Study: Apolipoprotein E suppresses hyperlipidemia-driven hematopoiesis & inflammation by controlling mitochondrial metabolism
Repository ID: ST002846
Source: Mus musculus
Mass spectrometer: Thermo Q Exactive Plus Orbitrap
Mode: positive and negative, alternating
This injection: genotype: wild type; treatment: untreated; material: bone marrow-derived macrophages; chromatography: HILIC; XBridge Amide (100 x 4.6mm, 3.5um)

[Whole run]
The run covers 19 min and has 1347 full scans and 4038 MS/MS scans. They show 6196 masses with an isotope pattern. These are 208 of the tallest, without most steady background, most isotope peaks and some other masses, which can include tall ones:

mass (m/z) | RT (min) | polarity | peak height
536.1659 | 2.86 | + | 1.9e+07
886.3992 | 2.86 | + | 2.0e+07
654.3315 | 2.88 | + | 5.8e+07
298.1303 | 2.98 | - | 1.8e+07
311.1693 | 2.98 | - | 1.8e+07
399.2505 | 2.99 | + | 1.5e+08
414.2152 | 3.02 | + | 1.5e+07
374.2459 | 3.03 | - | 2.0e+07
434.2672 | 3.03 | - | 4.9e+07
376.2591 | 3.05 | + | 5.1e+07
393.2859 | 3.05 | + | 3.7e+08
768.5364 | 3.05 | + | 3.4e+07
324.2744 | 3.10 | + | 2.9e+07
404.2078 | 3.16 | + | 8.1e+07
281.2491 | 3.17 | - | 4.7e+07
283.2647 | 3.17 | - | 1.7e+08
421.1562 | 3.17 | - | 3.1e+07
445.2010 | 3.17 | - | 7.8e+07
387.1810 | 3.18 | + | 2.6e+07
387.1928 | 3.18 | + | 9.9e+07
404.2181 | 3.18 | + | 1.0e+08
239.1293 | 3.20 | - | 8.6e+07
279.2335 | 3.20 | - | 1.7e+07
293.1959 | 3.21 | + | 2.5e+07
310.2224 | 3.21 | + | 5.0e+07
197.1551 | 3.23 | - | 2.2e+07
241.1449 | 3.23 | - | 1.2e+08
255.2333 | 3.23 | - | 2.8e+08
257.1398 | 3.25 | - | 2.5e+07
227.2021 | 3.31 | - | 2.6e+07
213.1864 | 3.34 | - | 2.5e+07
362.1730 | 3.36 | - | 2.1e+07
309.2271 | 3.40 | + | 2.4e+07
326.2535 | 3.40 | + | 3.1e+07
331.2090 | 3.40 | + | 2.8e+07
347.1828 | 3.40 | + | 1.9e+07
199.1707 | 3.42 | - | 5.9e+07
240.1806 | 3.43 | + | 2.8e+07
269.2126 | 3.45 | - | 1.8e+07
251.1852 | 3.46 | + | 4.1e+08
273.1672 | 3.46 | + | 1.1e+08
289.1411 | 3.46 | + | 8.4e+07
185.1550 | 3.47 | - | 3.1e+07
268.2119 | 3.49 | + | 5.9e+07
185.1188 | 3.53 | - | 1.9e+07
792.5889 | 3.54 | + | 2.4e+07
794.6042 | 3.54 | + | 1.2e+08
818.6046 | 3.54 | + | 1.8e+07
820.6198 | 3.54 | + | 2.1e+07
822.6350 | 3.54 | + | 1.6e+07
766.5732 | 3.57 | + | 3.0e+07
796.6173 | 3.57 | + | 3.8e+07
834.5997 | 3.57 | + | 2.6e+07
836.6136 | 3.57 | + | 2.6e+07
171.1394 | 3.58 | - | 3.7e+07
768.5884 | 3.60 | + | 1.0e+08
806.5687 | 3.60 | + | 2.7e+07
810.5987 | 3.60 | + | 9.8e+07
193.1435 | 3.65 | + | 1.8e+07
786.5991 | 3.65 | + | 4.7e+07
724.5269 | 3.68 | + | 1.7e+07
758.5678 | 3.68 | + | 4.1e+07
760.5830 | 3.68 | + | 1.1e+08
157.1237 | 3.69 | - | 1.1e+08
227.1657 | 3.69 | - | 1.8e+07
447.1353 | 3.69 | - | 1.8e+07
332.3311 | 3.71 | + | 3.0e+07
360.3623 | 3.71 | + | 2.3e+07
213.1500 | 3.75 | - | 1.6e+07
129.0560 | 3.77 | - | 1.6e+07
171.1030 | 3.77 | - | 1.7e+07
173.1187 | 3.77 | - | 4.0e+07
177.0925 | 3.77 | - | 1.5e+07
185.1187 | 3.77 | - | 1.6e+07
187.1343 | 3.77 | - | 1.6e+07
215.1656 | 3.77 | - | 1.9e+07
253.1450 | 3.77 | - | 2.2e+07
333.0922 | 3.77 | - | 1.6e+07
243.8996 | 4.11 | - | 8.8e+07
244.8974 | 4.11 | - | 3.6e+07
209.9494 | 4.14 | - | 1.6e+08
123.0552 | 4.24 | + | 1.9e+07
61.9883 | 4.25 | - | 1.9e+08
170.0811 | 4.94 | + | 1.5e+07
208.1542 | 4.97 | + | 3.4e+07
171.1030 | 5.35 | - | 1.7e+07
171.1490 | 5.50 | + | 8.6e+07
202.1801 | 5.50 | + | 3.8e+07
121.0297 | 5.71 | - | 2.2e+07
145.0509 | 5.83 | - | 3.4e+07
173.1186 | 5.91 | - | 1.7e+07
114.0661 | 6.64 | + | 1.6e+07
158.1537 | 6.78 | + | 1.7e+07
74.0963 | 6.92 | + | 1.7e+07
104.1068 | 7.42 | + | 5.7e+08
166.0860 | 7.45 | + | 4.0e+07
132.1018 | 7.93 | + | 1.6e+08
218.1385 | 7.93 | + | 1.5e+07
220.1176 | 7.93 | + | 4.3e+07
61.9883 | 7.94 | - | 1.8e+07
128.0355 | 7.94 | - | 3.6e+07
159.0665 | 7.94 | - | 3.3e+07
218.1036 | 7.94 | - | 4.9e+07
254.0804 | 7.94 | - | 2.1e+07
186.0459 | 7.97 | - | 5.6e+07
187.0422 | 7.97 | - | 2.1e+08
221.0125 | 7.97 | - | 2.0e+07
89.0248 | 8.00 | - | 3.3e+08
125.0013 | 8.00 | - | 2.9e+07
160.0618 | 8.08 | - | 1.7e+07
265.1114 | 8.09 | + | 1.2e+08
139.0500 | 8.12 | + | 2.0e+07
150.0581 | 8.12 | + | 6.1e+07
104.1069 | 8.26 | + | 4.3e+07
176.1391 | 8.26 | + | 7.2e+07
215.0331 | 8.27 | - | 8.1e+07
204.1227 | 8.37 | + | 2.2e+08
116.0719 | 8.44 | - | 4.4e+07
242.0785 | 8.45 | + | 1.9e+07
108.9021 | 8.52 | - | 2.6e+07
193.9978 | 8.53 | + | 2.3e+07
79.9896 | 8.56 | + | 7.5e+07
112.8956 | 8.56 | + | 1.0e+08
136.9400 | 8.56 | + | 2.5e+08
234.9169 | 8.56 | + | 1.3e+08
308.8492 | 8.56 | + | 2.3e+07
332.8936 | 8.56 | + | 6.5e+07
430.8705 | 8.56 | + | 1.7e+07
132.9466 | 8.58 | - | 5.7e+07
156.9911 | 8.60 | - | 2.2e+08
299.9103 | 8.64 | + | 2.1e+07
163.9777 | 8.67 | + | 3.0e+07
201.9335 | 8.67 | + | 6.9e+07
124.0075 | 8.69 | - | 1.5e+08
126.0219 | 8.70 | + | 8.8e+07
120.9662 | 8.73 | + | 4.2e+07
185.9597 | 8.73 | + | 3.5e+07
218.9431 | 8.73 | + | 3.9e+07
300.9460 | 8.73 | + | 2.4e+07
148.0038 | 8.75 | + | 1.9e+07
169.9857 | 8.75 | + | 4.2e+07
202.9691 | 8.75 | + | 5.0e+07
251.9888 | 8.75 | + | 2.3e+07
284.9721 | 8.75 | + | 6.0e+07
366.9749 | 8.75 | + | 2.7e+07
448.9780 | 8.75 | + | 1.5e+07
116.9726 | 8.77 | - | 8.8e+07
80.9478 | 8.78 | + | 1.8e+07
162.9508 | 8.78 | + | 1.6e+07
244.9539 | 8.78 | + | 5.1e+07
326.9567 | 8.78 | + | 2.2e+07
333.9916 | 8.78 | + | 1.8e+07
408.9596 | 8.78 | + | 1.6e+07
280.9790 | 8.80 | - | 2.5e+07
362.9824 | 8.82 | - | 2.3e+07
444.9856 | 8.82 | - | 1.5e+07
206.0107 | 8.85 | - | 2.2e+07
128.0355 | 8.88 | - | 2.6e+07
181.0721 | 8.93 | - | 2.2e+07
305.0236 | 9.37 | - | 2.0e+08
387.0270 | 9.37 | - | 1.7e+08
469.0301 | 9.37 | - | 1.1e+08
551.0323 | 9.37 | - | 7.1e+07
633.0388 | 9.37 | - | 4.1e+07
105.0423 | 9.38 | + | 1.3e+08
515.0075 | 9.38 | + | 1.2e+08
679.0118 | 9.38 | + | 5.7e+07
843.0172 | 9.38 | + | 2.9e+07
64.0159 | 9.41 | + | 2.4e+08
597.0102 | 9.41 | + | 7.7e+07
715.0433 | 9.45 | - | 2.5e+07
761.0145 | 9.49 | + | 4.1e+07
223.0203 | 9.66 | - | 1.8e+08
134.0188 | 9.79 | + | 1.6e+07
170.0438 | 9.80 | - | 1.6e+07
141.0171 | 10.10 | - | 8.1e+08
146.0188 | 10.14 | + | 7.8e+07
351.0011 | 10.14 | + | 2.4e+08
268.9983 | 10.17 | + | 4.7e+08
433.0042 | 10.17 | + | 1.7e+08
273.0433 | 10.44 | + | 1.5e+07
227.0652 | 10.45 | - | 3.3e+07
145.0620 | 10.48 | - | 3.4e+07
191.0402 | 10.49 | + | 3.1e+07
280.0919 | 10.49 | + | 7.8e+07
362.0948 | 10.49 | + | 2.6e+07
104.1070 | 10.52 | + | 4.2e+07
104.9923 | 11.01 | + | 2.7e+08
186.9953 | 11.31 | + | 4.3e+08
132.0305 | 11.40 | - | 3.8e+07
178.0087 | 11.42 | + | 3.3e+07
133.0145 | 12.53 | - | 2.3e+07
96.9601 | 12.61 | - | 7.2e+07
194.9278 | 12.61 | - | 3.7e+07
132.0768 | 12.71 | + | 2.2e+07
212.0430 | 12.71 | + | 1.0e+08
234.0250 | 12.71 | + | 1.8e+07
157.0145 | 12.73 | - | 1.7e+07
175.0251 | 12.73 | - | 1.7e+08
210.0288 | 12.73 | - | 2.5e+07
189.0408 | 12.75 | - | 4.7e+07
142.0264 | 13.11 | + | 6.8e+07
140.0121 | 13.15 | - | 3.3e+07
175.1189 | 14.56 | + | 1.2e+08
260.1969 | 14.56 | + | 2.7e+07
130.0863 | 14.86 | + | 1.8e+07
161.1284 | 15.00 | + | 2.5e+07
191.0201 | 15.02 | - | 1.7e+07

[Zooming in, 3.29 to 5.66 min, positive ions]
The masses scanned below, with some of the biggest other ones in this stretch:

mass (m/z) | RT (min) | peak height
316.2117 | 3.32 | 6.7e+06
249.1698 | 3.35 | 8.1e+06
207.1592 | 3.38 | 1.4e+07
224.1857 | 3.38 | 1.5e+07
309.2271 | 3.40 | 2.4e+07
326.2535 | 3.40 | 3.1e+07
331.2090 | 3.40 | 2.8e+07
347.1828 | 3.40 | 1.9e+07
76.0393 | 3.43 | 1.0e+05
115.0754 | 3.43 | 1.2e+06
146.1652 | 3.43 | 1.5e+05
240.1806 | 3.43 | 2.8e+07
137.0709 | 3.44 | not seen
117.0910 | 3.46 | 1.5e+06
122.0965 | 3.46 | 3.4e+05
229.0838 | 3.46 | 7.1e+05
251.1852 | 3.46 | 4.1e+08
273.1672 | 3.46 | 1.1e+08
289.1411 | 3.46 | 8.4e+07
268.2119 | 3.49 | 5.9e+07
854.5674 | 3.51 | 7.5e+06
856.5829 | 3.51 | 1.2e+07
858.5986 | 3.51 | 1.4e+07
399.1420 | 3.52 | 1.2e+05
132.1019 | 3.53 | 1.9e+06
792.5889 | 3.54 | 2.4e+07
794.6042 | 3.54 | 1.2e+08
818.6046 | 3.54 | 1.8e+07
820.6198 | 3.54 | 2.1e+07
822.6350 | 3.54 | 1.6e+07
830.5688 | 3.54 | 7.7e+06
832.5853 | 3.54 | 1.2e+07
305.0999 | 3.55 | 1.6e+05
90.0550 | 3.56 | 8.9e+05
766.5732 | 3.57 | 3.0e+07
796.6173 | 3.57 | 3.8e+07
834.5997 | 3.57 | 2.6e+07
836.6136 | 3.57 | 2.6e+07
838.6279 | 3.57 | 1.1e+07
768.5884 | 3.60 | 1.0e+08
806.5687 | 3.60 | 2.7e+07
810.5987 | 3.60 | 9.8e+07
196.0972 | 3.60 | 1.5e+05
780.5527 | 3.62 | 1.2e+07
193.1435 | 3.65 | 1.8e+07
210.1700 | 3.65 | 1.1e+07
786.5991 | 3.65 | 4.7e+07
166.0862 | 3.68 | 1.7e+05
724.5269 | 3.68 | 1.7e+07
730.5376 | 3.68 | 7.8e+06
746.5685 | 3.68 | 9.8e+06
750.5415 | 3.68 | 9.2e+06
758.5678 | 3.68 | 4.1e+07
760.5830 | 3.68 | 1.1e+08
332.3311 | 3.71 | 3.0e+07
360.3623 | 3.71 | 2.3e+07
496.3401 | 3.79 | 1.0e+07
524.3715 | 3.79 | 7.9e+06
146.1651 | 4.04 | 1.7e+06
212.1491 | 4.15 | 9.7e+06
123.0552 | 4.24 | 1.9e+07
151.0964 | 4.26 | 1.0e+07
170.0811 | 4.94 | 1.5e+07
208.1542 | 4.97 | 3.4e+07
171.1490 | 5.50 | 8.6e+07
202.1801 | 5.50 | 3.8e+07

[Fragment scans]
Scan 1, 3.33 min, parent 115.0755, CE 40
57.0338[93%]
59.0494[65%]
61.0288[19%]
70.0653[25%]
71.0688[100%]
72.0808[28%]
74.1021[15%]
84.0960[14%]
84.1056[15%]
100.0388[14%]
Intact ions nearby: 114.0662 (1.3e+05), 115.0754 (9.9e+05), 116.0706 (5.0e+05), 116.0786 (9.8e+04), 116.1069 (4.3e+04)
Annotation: Fragments with one fitting formula: 70.0653 C4H8N+, 61.0288 C2H5O2+, 59.0494 C3H7O+, 57.0338 C3H5O+. Formula: undetermined. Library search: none.

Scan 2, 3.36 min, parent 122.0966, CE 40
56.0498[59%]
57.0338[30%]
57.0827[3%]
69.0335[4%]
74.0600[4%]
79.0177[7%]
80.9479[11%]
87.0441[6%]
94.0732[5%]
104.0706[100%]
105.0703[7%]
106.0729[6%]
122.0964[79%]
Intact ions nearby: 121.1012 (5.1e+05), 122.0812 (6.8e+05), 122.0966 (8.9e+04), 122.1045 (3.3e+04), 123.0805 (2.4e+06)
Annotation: The ion is C8H12N+. The spectrum may be mixed.

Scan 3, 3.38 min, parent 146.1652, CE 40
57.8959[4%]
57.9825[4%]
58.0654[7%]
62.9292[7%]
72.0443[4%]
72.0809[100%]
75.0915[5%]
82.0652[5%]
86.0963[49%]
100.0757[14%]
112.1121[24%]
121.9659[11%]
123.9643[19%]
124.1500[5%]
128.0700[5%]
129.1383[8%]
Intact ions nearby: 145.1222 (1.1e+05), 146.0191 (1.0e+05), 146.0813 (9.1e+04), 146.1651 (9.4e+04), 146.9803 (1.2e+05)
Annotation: Likely spermidine, NCCCCNCCCN or a close isomer (C7H19N3, [M+H]+). Estimated probability 0.90. Likely class: Organonitrogen compounds. The spectrum may be mixed.
Possible structures for C7H19N3 [M+H]+ (probability):
- spermidine, NCCCCNCCCN (49%)
- none of these (51%)
Peaks:
- 129.1383 C7H17N2+ (NH3 lost)
- 86.0963 C5H12N+ (C2H8N2 lost)
- 75.0915 C3H11N2+ (C4H9N lost)
- 72.0809 C4H10N+ (C3H10N2 lost)
- 58.0654 C3H8N+ (C4H12N2 lost)

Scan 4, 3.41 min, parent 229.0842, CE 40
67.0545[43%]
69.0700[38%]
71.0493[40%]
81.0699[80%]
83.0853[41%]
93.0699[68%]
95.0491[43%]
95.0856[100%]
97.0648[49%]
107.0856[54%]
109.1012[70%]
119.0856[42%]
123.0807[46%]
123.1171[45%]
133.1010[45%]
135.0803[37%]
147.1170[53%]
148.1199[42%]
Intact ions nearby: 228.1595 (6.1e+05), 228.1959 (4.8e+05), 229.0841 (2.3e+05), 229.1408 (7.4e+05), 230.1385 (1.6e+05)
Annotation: Tentative composition C12H14NaO3+. Estimated probability 0.76. The spectrum may be mixed.
Peaks:
- 135.0803 C9H11O+ (C3H3NaO2 lost)
- 133.1010 C10H13+ (C2HNaO3 lost)
- 123.0807 C8H11O+
- 119.0856 C9H11+
- 109.1012 C8H13+
- 107.0856 C8H11+
- 97.0648 C6H9O+
- 95.0856 C7H11+
- 95.0491 C6H7O+
- 93.0699 C7H9+
- 83.0853 C6H11+
- 81.0699 C6H9+
- 71.0493 C4H7O+
- 69.0700 C5H9+
- 67.0545 C5H7+

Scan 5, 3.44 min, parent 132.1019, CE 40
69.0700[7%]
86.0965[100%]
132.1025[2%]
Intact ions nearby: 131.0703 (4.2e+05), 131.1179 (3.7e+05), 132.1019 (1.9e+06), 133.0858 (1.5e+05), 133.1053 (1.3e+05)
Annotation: Tentatively Isoleucine, CCC(C)C(N)C(=O)O or a related isomer (C6H13NO2, [M+H]+). Estimated probability 0.53. Likely class: Carboxylic acids and derivatives.
Possible structures for C6H13NO2 [M+H]+ (probability):
- Isoleucine, CCC(C)C(N)C(=O)O (32%)
- Leucine, CC(C)CC(N)C(=O)O (9%)
- Norleucine, CCCCC(N)C(=O)O (3%)
- none of these (56%)
Peaks:
- 132.1025 C6H14NO2+ (precursor)
- 86.0965 C5H12N+ (CH2O2 lost)
- 69.0700 C5H9+ (CH5NO2 lost)

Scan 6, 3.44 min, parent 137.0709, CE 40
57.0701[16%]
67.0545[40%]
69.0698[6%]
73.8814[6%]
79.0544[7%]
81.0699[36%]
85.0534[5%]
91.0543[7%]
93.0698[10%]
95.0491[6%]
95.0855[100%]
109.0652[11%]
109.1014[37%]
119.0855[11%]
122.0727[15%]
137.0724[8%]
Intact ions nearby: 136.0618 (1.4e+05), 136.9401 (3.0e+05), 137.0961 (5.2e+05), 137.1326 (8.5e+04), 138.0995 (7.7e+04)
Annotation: The ion is C7H9N2O+.

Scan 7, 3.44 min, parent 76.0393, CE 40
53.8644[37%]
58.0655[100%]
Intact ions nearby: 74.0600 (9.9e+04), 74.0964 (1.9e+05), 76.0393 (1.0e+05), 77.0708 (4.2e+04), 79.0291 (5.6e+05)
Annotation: The ion is C2H6NO2+. This scan alone may not settle the call. Some main peaks are unassigned, so the spectrum may be mixed.

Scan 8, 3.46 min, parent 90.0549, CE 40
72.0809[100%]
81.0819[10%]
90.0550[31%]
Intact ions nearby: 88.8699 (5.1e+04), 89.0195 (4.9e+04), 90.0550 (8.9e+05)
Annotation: The ion is C3H8NO2+. This scan alone may not settle the call. Some main peaks are unassigned, so the spectrum may be mixed.

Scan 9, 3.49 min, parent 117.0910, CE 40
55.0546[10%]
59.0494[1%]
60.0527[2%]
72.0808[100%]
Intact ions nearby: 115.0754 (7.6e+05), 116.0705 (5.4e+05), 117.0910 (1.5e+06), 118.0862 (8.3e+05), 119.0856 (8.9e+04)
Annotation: Ion C6H13O2+, likely [M+H]+ of C6H12O2; structure open. Some main peaks are unassigned, so the spectrum may be mixed.

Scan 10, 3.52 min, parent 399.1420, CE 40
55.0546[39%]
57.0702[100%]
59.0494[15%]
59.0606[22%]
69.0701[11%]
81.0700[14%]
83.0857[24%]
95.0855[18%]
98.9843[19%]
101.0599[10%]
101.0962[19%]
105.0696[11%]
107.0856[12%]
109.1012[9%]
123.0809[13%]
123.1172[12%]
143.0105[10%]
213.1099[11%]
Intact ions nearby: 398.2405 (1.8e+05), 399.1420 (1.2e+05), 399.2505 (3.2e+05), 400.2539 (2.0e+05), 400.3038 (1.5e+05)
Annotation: Fragments with one fitting formula: 123.1172 C9H15+, 123.0809 C8H11O+, 109.1012 C8H13+, 107.0856 C8H11+, 105.0696 C8H9+, 101.0599 C5H9O2+, 95.0855 C7H11+, 83.0857 C6H11+, 81.0700 C6H9+, 69.0701 C5H9+, 59.0606 C2H7N2+, 59.0494 C3H7O+, 57.0702 C4H9+, 55.0546 C4H7+. Formula candidates: C20H24NaO7+, score 0.23. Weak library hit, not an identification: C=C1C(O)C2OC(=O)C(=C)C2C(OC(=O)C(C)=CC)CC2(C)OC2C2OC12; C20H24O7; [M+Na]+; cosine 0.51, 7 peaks. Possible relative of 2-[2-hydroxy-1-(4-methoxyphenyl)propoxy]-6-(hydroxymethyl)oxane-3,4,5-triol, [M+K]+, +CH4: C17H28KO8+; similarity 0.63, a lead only. The spectrum may be mixed.

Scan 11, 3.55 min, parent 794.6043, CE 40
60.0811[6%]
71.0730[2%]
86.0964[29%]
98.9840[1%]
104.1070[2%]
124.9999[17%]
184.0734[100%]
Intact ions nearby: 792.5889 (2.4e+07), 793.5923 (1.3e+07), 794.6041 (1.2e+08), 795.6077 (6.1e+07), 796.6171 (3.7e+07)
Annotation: [M+H]+ of PC O-38:5, C46H84NO7P (rule-based lipid annotation).
Peaks:
- 184.0734 C5H15NO4P+
- 124.9999 C2H6O4P+
- 86.0964 C5H12N+
- 60.0811 C3H10N+

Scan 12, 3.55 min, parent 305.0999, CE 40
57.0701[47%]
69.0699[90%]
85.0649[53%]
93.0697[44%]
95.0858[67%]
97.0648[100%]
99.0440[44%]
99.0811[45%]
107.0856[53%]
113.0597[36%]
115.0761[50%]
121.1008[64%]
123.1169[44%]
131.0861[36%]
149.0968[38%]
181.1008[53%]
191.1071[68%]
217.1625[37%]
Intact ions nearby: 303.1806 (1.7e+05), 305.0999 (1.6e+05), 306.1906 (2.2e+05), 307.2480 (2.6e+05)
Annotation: [M+Na]+ of C14H18O6; best candidate, uncertain: diethyl 2,5-dioxobicyclo[2.2.2]octane-1,4-dicarboxylate, CCOC(=O)C12CCC(C(=O)OCC)(CC1=O)C(=O)C2. Estimated probability 0.59.
Possible structures for C14H18O6 [M+Na]+ (probability):
- diethyl 2,5-dioxobicyclo[2.2.2]octane-1,4-dicarboxylate, CCOC(=O)C12CCC(C(=O)OCC)(CC1=O)C(=O)C2 (59%)
- none of these (41%)
Peaks:
- 191.1071 C12H15O2+
- 149.0968 C10H13O+
- 131.0861 C10H11+
- 123.1169 C9H15+
- 121.1008 C9H13+
- 115.0761 C6H11O2+
- 113.0597 C6H9O2+
- 107.0856 C8H11+
- 99.0811 C6H11O+
- 99.0440 C5H7O2+
- 97.0648 C6H9O+
- 95.0858 C7H11+
- 93.0697 C7H9+
- 85.0649 C5H9O+
- 69.0699 C5H9+
- 57.0701 C4H9+

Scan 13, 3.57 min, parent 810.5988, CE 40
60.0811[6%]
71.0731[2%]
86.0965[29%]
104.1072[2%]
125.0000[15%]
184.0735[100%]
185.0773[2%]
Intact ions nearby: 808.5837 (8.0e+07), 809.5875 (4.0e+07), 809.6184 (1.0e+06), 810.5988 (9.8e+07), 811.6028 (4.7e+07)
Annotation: PC 38:4, C46H84NO8P, [M+H]+; phosphatidylcholine by its class-specific fragments.
Peaks:
- 184.0735 C5H15NO4P+
- 125.0000 C2H6O4P+
- 86.0965 C5H12N+
- 60.0811 C3H10N+

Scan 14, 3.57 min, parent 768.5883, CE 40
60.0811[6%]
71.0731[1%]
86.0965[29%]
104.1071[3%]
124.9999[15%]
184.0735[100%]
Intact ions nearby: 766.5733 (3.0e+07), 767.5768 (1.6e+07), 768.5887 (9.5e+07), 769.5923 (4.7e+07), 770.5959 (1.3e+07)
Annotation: Lipid: PC O-36:4 (C44H82NO7P, [M+H]+). Sum composition; the individual chains are not resolved.
Peaks:
- 184.0735 C5H15NO4P+
- 124.9999 C2H6O4P+
- 86.0965 C5H12N+
- 60.0811 C3H10N+

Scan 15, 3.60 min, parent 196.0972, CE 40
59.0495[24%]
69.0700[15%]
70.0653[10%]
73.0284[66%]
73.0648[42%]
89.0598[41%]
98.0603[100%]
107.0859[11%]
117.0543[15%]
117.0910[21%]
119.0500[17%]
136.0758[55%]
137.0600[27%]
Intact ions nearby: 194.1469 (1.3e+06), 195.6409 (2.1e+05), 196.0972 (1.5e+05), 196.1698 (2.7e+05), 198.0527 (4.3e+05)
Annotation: The ion is C10H14NO3+. Estimated probability 0.99.
Possible structures for C10H13NO3 [M+H]+ (probability):
- Tyrosine methyl ester, COC(=O)C(N)Cc1ccc(O)cc1 (26%)
- N-Acetyldopamine, CC(=O)NCCc1ccc(O)c(O)c1 (6%)
- none of these (68%)
Peaks:
- 137.0600 C8H9O2+ (C2H5NO lost)
- 136.0758 C8H10NO+ (C2H4O2 lost)
- 119.0500 C8H7O+ (C2H7NO2 lost)
- 117.0543 C5H9O3+ (C5H5N lost)
- 107.0859 C8H11+ (C2H3NO3 lost)
- 98.0603 C5H8NO+ (C5H6O2 lost)
- 89.0598 C4H9O2+
- 73.0648 C4H9O+
- 73.0284 C3H5O2+
- 70.0653 C4H8N+
- 69.0700 C5H9+
- 59.0495 C3H7O+

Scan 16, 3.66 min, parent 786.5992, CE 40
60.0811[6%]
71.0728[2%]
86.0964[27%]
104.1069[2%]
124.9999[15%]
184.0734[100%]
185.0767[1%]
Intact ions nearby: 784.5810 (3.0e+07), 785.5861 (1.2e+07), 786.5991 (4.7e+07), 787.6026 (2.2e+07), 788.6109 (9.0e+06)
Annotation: Level 3: PC 36:2 | C44H84NO8P | [M+H]+.
Peaks:
- 184.0734 C5H15NO4P+
- 124.9999 C2H6O4P+
- 86.0964 C5H12N+
- 60.0811 C3H10N+

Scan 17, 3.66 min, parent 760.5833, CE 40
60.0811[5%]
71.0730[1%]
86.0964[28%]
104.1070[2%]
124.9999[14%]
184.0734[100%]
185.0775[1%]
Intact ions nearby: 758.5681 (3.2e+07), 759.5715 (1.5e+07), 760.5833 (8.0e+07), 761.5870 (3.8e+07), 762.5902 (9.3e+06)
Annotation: PC 34:1, C42H82NO8P, [M+H]+; phosphatidylcholine by its class-specific fragments.
Peaks:
- 184.0734 C5H15NO4P+
- 124.9999 C2H6O4P+
- 86.0964 C5H12N+
- 60.0811 C3H10N+

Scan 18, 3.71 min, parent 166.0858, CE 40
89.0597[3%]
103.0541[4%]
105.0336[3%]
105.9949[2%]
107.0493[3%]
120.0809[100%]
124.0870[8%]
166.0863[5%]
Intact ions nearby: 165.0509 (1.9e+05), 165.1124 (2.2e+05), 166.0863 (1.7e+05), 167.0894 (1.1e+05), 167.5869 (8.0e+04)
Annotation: Mass differences fit CH2O2 to 120.0809. Fragments with one fitting formula: 124.0870 C6H10N3+, 120.0809 C8H10N+. Formula: undetermined. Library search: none.

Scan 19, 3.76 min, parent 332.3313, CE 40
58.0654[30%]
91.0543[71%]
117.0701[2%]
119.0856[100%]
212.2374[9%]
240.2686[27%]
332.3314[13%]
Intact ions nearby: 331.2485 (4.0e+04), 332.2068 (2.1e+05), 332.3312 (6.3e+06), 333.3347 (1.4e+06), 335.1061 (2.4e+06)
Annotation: Tentative composition C23H42N+. Estimated probability 0.79.
Peaks:
- 332.3314 C23H42N+ (precursor)
- 240.2686 C16H34N+ (C7H8 lost)
- 212.2374 C14H30N+
- 119.0856 C9H11+
- 91.0543 C7H7+
- 58.0654 C3H8N+

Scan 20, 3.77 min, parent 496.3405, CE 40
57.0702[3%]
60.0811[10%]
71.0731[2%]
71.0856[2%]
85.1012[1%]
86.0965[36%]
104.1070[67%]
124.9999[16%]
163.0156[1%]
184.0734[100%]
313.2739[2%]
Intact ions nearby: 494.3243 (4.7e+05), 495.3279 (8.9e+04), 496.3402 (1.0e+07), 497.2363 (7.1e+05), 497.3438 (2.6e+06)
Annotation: [M+H]+ of LPC 16:0, C24H50NO7P (rule-based lipid annotation).
Peaks:
- 184.0734 C5H15NO4P+
- 124.9999 C2H6O4P+
- 104.1070 C5H14NO+
- 86.0965 C5H12N+
- 60.0811 C3H10N+

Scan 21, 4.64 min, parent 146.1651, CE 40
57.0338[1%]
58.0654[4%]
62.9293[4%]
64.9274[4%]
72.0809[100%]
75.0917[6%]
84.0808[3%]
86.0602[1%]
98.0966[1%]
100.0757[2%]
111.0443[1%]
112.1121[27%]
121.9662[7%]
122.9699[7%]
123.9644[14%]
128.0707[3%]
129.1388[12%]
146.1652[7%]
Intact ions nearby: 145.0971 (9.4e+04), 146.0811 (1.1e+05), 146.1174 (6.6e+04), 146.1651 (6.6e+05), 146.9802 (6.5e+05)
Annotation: Putatively spermidine (C7H19N3, [M+H]+): NCCCCNCCCN. Belongs to Organonitrogen compounds.
Peaks:
- 146.1652 C7H20N3+ (precursor)
- 129.1388 C7H17N2+ (NH3 lost)
- 75.0917 C3H11N2+ (C4H9N lost)
- 72.0809 C4H10N+ (*CCCCN)
- 58.0654 C3H8N+ (C4H12N2 lost)

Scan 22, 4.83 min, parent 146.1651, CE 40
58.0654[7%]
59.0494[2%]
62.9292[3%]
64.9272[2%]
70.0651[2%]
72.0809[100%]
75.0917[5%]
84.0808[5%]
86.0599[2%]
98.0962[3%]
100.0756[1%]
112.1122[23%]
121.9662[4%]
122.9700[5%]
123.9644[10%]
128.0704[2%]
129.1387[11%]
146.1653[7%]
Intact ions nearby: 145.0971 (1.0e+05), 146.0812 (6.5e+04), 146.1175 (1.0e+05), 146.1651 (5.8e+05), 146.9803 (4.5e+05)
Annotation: [M+H]+ of spermidine (C7H19N3); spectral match. NCCCCNCCCN A positional isomer or stereoisomer could give the same spectrum. Compound class: Organic nitrogen compounds > Organonitrogen compounds.
Peaks:
- 146.1653 C7H20N3+ (precursor)
- 129.1387 C7H17N2+ (NH3 lost)
- 75.0917 C3H11N2+ (C4H9N lost)
- 72.0809 C4H10N+ (*CCCCN)
- 58.0654 C3H8N+ (C4H12N2 lost)

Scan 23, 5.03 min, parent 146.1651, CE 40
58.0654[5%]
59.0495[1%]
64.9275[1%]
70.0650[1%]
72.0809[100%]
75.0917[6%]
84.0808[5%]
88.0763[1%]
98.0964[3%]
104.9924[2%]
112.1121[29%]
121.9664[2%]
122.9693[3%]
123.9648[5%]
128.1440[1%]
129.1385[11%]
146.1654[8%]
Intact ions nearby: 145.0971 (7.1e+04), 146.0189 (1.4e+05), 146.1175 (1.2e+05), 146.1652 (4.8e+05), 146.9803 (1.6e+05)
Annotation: spermidine, C7H19N3, [M+H]+, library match (level 2). SMILES NCCCCNCCCN. Belongs to Organic nitrogen compounds / Organonitrogen compounds.
Peaks:
- 146.1654 C7H20N3+ (precursor)
- 129.1385 C7H17N2+ (NH3 lost)
- 75.0917 C3H11N2+ (C4H9N lost)
- 72.0809 C4H10N+ (*CCCCN)
- 58.0654 C3H8N+ (C4H12N2 lost)

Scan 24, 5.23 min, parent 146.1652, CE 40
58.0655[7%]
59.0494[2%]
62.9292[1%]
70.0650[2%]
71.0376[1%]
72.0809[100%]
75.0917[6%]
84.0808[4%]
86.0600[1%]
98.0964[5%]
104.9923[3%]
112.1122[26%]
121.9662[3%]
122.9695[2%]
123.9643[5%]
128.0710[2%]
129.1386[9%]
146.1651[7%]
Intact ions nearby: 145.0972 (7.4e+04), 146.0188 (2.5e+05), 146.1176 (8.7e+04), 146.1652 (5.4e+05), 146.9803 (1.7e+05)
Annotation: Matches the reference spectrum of spermidine. Formula C7H19N3, ion [M+H]+, structure NCCCCNCCCN. Class: Organonitrogen compounds.
Peaks:
- 146.1651 C7H20N3+ (precursor)
- 129.1386 C7H17N2+ (NH3 lost)
- 75.0917 C3H11N2+ (C4H9N lost)
- 72.0809 C4H10N+ (*CCCCN)
- 58.0655 C3H8N+ (C4H12N2 lost)

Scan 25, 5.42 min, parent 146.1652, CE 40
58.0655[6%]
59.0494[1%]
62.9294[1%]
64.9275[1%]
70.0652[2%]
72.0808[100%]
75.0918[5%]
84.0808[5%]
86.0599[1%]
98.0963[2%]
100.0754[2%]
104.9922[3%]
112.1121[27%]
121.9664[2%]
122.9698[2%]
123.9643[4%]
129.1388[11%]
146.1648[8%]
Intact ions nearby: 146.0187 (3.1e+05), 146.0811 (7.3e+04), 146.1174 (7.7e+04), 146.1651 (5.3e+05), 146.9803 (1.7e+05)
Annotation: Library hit: spermidine; C7H19N3; [M+H]+; NCCCCNCCCN. (Organic nitrogen compounds > Organonitrogen compounds).
Peaks:
- 146.1648 C7H20N3+ (precursor)
- 129.1388 C7H17N2+ (NH3 lost)
- 75.0918 C3H11N2+ (C4H9N lost)
- 72.0808 C4H10N+ (*CCCCN)
- 58.0655 C3H8N+ (C4H12N2 lost)

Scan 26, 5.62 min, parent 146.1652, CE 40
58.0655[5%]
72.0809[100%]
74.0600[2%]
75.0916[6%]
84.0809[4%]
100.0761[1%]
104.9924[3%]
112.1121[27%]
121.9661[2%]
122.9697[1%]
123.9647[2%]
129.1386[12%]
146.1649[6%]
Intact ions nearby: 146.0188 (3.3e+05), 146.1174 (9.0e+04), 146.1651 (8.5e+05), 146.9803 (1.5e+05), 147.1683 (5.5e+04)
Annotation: spermidine, C7H19N3, [M+H]+, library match (level 2). SMILES NCCCCNCCCN. (Organic nitrogen compounds > Organonitrogen compounds).
Peaks:
- 146.1649 C7H20N3+ (precursor)
- 129.1386 C7H17N2+ (NH3 lost)
- 75.0916 C3H11N2+ (C4H9N lost)
- 72.0809 C4H10N+ (*CCCCN)
- 58.0655 C3H8N+ (C4H12N2 lost)

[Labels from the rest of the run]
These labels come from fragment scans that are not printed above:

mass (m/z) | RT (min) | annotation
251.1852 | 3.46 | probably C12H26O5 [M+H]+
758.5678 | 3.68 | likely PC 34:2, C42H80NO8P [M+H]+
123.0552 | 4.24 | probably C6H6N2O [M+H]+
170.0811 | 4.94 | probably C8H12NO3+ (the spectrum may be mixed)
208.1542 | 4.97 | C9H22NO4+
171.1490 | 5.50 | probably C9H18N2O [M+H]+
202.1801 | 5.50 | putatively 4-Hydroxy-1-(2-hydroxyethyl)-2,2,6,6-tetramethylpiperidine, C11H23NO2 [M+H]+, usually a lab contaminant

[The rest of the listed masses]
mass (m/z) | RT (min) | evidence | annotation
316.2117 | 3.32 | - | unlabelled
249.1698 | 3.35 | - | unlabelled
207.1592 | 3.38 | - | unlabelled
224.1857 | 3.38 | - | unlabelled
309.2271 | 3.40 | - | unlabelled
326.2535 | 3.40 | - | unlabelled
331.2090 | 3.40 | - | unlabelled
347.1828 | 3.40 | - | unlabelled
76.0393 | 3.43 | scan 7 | probably C2H6NO2+ (the spectrum may be mixed)
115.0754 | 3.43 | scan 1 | unlabelled
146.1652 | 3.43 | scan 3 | likely spermidine or an isomer, C7H19N3 [M+H]+ (the spectrum may be mixed)
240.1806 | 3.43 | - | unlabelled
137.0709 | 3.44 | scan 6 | probably C7H9N2O+ (not in the survey scan, so doubtful)
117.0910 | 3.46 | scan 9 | probably C6H12O2 [M+H]+ (the spectrum may be mixed)
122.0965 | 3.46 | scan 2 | probably C8H12N+ (the spectrum may be mixed)
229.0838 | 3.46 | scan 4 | tentatively C12H14NaO3+ (the spectrum may be mixed)
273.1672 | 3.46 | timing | probably [M+Na]+ of the molecule that gives 251.1852 (C12H26O5)
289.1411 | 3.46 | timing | probably [M+K]+ of the molecule that gives 251.1852 (C12H26O5)
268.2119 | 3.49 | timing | probably [M+NH4]+ of the molecule that gives 251.1852 (C12H26O5)
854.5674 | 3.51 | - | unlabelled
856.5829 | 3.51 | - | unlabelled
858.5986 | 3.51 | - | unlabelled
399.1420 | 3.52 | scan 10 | unlabelled
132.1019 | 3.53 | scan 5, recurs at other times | tentatively Isoleucine or an isomer, C6H13NO2 [M+H]+ (perhaps background, or a peak's tail)
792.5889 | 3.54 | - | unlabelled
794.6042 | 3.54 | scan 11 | PC O-38:5, C46H84NO7P [M+H]+
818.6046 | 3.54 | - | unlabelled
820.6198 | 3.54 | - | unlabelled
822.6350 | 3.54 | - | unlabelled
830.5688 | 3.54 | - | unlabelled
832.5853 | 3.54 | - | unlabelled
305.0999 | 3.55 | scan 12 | tentatively diethyl 2,5-dioxobicyclo[2.2.2]octane-1,4-dicarboxylate, C14H18O6 [M+Na]+
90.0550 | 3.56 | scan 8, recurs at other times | probably C3H8NO2+ (the spectrum may be mixed) (perhaps background, or a peak's tail)
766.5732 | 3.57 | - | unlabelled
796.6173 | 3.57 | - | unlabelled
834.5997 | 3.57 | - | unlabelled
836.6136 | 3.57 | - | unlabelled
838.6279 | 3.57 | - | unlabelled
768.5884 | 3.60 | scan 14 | PC O-36:4, C44H82NO7P [M+H]+
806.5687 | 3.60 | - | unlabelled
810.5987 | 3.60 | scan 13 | PC 38:4, C46H84NO8P [M+H]+
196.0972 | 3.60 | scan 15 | C10H14NO3+
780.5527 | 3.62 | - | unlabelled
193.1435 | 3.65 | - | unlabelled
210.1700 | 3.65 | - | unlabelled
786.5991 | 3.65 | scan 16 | PC 36:2, C44H84NO8P [M+H]+
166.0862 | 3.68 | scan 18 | unlabelled
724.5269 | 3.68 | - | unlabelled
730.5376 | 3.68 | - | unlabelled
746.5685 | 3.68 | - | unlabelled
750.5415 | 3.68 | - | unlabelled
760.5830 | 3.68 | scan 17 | PC 34:1, C42H82NO8P [M+H]+
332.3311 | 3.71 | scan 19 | tentatively C23H42N+
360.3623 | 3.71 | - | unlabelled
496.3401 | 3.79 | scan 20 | LPC 16:0, C24H50NO7P [M+H]+
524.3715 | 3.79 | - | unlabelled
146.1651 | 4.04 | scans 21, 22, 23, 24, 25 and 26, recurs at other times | putatively spermidine, C7H19N3 [M+H]+ (perhaps background, or a peak's tail)
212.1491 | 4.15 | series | probably an ethoxylated polymer, one of a series with steps of C2H4O
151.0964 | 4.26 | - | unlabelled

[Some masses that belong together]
- At 3.46 min, 4 masses probably come from one molecule, C12H26O5: 251.1852 [M+H]+, 273.1672 [M+Na]+, 268.2119 [M+NH4]+ and 289.1411 [M+K]+.